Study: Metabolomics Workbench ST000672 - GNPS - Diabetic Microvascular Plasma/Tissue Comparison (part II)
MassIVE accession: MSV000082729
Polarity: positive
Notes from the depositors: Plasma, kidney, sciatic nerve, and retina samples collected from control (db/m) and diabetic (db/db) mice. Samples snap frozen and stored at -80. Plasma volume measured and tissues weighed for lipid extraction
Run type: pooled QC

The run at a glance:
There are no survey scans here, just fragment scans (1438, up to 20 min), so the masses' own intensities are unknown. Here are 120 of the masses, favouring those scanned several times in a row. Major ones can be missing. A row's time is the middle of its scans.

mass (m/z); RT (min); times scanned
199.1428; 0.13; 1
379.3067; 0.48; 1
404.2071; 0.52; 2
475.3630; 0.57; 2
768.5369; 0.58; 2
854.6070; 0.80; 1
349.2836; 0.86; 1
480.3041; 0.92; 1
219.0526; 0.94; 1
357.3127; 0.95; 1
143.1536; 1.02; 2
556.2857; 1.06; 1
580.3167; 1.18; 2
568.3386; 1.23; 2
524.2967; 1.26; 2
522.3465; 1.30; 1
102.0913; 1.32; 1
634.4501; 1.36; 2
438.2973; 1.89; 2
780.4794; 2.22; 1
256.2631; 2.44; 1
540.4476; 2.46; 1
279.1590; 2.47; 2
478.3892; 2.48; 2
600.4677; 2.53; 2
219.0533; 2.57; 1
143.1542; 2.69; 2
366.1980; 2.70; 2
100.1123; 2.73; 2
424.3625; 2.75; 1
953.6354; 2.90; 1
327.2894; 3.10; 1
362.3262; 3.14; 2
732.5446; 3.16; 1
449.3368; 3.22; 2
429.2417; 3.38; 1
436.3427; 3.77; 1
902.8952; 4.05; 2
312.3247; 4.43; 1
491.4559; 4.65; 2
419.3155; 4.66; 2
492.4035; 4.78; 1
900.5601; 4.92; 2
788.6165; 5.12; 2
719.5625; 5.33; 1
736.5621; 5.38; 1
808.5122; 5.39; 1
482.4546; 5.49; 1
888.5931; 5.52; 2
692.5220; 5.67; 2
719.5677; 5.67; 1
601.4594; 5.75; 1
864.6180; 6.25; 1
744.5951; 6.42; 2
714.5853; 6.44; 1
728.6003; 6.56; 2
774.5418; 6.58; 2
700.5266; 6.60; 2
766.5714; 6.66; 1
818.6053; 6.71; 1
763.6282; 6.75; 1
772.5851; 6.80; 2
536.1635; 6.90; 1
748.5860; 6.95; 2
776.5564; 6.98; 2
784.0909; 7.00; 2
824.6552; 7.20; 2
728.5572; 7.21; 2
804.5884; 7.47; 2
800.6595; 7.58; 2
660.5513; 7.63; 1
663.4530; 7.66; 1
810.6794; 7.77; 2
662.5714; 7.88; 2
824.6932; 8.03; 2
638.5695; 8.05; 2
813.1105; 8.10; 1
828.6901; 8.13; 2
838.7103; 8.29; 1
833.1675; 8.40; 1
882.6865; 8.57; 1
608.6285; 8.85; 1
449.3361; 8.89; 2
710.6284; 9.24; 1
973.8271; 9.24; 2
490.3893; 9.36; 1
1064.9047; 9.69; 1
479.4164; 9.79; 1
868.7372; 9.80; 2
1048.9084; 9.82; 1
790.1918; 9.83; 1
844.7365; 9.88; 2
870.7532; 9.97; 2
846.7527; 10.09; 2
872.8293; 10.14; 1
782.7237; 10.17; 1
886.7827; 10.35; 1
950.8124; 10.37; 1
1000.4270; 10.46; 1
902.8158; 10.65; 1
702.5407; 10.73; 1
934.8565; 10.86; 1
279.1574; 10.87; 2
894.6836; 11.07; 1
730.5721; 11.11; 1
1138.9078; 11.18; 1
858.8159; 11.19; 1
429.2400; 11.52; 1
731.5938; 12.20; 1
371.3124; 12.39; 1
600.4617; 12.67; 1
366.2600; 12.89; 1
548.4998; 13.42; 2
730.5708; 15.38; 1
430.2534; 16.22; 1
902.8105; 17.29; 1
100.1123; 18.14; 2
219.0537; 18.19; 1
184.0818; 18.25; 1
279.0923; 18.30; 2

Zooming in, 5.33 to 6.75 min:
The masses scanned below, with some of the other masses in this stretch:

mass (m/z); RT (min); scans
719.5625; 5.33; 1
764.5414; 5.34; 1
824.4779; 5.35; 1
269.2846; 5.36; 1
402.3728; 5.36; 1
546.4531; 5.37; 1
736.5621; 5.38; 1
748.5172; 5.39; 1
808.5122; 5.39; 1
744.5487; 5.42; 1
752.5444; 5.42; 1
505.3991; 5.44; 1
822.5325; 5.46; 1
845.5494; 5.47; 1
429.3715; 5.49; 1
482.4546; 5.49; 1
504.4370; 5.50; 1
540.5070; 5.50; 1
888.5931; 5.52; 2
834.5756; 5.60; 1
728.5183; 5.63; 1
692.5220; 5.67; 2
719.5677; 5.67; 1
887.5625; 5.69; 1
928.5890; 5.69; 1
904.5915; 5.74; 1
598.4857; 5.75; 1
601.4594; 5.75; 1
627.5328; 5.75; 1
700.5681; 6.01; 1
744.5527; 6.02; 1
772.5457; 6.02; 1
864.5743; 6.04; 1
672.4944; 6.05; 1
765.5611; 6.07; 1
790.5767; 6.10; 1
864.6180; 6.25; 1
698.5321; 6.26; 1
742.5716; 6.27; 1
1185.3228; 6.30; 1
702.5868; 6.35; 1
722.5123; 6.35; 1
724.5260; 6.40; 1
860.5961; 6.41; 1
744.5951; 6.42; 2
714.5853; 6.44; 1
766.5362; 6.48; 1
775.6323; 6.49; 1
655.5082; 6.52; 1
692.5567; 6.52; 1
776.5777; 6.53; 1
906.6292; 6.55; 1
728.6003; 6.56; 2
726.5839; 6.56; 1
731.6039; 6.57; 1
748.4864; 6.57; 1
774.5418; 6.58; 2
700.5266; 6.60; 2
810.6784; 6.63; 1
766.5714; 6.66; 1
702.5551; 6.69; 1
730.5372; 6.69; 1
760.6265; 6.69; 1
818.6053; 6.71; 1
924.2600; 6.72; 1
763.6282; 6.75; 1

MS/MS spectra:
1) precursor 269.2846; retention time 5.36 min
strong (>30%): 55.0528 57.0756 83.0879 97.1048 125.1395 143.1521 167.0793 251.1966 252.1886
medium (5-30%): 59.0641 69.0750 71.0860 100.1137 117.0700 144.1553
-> By mass alone: 71.0860 C5H11+.

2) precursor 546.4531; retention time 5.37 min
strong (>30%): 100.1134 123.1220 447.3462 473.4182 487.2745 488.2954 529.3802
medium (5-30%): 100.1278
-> Best ion formula, uncertain: C34H60NO4+. This scan alone may not settle the call.

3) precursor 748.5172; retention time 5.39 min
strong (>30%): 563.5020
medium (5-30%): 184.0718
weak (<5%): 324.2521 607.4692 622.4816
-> Ion formula C39H75NO10P+; adduct and structure open.
Fragment ions:
- 563.5020 C36H67O4+

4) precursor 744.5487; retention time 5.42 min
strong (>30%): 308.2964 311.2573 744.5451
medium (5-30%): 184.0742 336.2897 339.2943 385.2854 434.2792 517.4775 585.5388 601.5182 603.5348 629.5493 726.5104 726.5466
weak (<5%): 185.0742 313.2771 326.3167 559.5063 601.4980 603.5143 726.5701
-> Neutral losses: C2H8NO4P to 603.5348. Candidate ion formulas, none certain: C41H79NO8P+, score 0.20.

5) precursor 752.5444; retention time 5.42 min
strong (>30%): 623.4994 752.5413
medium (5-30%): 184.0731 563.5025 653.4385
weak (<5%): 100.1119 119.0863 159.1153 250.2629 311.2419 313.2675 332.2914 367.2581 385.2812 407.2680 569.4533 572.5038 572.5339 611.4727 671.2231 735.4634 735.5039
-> Candidate ion formulas, none certain: C39H79NO10P+, score 0.22.

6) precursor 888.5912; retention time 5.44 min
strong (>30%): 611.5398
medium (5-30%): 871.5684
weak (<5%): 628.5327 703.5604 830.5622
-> Likely formula C47H83O12P ([M+NH4]+, ion C47H87NO12P+).
Fragment ions:
- 611.5398 C41H71O3+
- 871.5684 C47H84O12P+

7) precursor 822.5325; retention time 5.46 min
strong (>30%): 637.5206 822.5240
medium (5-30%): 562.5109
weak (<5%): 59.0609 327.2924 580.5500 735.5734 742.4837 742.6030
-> Best ion formula, uncertain: C45H77NO10P+. This scan alone may not settle the call.

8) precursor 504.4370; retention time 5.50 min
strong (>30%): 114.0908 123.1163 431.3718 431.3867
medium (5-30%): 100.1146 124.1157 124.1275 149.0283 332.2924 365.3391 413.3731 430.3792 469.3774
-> Tentatively the lipid Cer 30:1;O2 (C30H59NO3, [M+Na]+). This ion alone may not settle the call.
Fragment ions:
- 114.0908 C6H12NO+
- 123.1163 C9H15+
- 332.2924 C20H39NNaO+
- 365.3391 C22H46NaO2+
- 413.3731 C27H50NaO+

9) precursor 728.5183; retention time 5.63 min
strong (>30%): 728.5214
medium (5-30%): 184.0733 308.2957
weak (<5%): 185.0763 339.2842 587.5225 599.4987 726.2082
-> PC 32:3, C40H74NO8P, [M+H]+; phosphatidylcholine by its class-specific fragments.
Fragment ions:
- 184.0733 C5H15NO4P+
- 308.2957 C20H38NO+
- 728.5214 C40H75NO8P+ (precursor)

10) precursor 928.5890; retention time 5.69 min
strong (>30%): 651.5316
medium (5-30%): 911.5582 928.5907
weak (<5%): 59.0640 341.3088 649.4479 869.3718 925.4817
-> [M+NH4]+ of PI 40:6, C49H83O13P (rule-based lipid annotation).

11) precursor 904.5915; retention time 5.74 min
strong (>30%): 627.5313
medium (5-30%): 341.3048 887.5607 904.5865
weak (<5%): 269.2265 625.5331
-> phosphatidylinositol; PI 38:4; C47H83O13P; [M+NH4]+.
Fragment ions:
- 341.3048 C21H41O3+
- 887.5607 C47H84O13P+
- 904.5865 C47H87NO13P+ (precursor)

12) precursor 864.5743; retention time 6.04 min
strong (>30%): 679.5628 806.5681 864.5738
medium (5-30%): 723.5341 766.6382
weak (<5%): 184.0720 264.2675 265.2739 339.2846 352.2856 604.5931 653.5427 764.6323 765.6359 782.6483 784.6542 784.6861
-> phosphatidylserine; PS 42:6; C48H82NO10P; [M+H]+.
Fragment ions:
- 723.5341 C42H76O7P+
- 806.5681 C46H81NO8P+
- 864.5738 C48H83NO10P+ (precursor)

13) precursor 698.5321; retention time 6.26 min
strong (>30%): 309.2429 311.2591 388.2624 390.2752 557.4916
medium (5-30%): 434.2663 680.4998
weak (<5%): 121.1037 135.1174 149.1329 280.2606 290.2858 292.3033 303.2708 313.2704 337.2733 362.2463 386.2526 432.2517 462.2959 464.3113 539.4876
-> Candidate ion formulas, none certain: C43H72NO6+, score 0.42.

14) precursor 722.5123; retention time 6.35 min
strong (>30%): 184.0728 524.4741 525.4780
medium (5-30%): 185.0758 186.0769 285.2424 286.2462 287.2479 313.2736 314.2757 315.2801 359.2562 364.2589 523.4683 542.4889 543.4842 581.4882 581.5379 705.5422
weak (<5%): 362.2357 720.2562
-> Ion formula C41H73NO7P+; adduct and structure open. This scan alone may not settle the call.
Fragment ions:
- 184.0728 C5H15NO4P+
- 285.2424 C17H33O3+
- 313.2736 C19H37O3+
- 359.2562 C23H35O3+
- 364.2589 C22H36O4+•

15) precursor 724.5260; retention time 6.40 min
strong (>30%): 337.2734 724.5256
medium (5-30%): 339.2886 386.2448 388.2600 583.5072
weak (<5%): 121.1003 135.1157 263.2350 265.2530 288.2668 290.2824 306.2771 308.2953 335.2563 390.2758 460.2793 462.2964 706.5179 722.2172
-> Tentatively the lipid PE O-36:5 (C41H74NO7P, [M+H]+).
Fragment ions:
- 337.2734 C21H37O3+
- 339.2886 C21H39O3+
- 386.2448 C20H37NO4P+
- 388.2600 C20H39NO4P+
- 462.2964 C23H45NO6P+
- 583.5072 C39H67O3+
- 706.5179 C41H73NO6P+
- 724.5256 C41H75NO7P+ (precursor)

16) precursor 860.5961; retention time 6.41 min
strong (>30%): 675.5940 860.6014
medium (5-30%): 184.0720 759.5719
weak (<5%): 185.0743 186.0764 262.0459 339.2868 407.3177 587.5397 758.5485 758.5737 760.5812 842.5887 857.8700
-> Best ion formula, uncertain: C46H87NO11P+.
Fragment ions:
- 407.3177 C25H43O4+
- 587.5397 C39H71O3+
- 675.5940 C43H79O5+
- 860.6014 C46H87NO11P+ (precursor)

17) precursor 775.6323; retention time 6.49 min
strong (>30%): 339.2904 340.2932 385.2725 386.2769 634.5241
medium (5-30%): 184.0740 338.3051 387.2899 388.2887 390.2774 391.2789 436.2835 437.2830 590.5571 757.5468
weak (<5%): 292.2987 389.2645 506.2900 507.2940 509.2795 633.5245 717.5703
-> Likely the lipid PE O-38:2 (C43H84NO7P, [M+NH4]+).
Fragment ions:
- 184.0740 C5H15NO4P+
- 338.3051 C21H40NO2+
- 387.2899 C25H39O3+
- 436.2835 C21H43NO6P+

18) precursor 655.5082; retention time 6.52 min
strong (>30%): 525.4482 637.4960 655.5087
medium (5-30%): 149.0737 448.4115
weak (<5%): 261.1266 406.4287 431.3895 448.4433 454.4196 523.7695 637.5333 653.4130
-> Best ion formula, uncertain: C37H71N2O5S+.
Fragment ions:
- 149.0737 C5H13N2OS+
- 637.4960 C37H69N2O4S+
- 655.5087 C37H71N2O5S+ (precursor)

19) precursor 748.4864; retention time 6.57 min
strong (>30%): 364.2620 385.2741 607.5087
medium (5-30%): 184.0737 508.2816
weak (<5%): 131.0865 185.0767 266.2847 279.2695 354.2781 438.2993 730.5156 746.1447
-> Best ion formula, uncertain: C42H71NO8P+.
Fragment ions:
- 184.0737 C5H15NO4P+
- 266.2847 C18H36N+
- 279.2695 C19H35O+
- 508.2816 C27H43NO6P+
- 607.5087 C41H67O3+

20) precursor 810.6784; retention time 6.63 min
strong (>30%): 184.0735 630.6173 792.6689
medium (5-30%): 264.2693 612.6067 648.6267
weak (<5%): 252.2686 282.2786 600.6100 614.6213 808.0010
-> Neutral losses: H2O to 792.6689, C6H12O6 to 630.6173.

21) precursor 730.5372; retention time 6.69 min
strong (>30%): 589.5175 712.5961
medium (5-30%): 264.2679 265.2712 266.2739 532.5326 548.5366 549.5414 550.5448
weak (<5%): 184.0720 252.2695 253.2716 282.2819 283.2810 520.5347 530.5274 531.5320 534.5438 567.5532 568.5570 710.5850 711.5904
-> Fragments are those of a phosphatidylethanolamine. Mass fits PE 35:2, C40H76NO8P, as [M+H]+.
Fragment ions:
- 264.2679 C18H34N+
- 589.5175 C38H69O4+

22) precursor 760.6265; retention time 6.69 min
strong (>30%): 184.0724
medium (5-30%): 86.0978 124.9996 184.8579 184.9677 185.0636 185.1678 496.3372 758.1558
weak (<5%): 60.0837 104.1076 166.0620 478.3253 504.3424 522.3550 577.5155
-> Likely formula C42H83N2O6P ([M+NH4]+, ion C42H87N3O6P+).
Fragment ions:
- 124.9996 C2H6O4P+
- 504.3424 C26H51NO6P+

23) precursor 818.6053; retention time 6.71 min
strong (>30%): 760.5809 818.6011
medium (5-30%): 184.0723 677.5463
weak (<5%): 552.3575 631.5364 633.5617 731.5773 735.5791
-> Best ion formula, uncertain: C48H85NO7P+.
Fragment ions:
- 760.5809 C46H81O6P+•
- 818.6011 C48H85NO7P+ (precursor)

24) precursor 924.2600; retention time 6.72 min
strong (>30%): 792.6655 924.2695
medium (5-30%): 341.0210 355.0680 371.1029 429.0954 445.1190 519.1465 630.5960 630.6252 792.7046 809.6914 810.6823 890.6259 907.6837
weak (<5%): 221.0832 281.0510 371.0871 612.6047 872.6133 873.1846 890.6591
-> Reads as siloxane background ion. This scan alone may not settle the call.

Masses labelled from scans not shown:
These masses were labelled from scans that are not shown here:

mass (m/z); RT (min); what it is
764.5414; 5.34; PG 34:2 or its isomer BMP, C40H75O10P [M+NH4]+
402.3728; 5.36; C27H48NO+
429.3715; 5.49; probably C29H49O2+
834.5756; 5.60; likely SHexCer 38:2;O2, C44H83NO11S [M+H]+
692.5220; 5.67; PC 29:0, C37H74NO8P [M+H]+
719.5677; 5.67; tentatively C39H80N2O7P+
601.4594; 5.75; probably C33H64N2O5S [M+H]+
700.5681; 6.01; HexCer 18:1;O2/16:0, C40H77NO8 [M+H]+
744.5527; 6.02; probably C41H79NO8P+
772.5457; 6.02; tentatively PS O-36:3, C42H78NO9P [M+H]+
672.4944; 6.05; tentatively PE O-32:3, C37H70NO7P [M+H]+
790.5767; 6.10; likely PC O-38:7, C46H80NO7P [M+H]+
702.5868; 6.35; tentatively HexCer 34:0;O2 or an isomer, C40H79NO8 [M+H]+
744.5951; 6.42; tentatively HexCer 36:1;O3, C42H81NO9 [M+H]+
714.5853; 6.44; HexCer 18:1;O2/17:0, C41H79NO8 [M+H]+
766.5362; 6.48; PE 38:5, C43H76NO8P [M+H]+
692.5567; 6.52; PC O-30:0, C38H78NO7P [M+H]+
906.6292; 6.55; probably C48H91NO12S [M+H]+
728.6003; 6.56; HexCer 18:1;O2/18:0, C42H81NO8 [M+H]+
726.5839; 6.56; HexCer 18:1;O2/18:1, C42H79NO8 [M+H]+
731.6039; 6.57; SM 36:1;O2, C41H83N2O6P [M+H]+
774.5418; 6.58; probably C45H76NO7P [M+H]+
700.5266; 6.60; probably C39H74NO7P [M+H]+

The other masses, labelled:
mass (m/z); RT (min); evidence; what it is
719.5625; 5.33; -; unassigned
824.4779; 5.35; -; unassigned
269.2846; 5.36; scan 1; unassigned
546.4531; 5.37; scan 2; tentatively C34H60NO4+
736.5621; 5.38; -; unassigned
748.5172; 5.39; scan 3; C39H75NO10P+
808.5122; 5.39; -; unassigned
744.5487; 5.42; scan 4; unassigned
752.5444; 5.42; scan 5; unassigned
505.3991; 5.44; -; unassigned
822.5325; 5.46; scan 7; tentatively C45H77NO10P+
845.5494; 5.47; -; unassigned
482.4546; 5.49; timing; probably [M+H]+ of the molecule that gives 504.4370 (tentatively Cer 30:1;O2)
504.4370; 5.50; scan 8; tentatively Cer 30:1;O2, C30H59NO3 [M+Na]+
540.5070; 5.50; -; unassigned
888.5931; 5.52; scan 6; probably C47H83O12P [M+NH4]+
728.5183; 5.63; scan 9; PC 32:3, C40H74NO8P [M+H]+
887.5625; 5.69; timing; probably [M+H]+ of the molecule that gives 904.5915 (PI 38:4)
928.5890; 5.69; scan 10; PI 40:6, C49H83O13P [M+NH4]+
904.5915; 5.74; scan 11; PI 38:4, C47H83O13P [M+NH4]+
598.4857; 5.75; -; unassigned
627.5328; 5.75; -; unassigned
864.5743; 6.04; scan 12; PS 42:6, C48H82NO10P [M+H]+
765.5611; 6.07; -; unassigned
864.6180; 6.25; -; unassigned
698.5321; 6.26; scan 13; unassigned
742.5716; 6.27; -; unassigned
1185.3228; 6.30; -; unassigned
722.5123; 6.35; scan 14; probably C41H73NO7P+
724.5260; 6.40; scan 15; tentatively PE O-36:5, C41H74NO7P [M+H]+
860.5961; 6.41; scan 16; tentatively C46H87NO11P+
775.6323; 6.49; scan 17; likely PE O-38:2, C43H84NO7P [M+NH4]+
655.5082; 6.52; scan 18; tentatively C37H71N2O5S+
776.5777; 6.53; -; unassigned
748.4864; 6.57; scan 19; tentatively C42H71NO8P+
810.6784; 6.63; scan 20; unassigned
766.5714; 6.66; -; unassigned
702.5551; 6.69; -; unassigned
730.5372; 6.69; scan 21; PE 35:2, C40H76NO8P [M+H]+
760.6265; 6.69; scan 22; probably C42H83N2O6P [M+NH4]+
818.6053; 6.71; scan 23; tentatively C48H85NO7P+
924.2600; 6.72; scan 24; probably a siloxane background ion
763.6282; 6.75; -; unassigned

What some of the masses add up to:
- At 5.50 min, 2 masses probably come from one molecule, tentatively Cer 30:1;O2 (C30H59NO3): 504.4370 [M+Na]+ and 482.4546 [M+H]+.
- At 5.74 min, 2 masses probably come from one molecule, PI 38:4 (C47H83O13P): 904.5915 [M+NH4]+ and 887.5625 [M+H]+.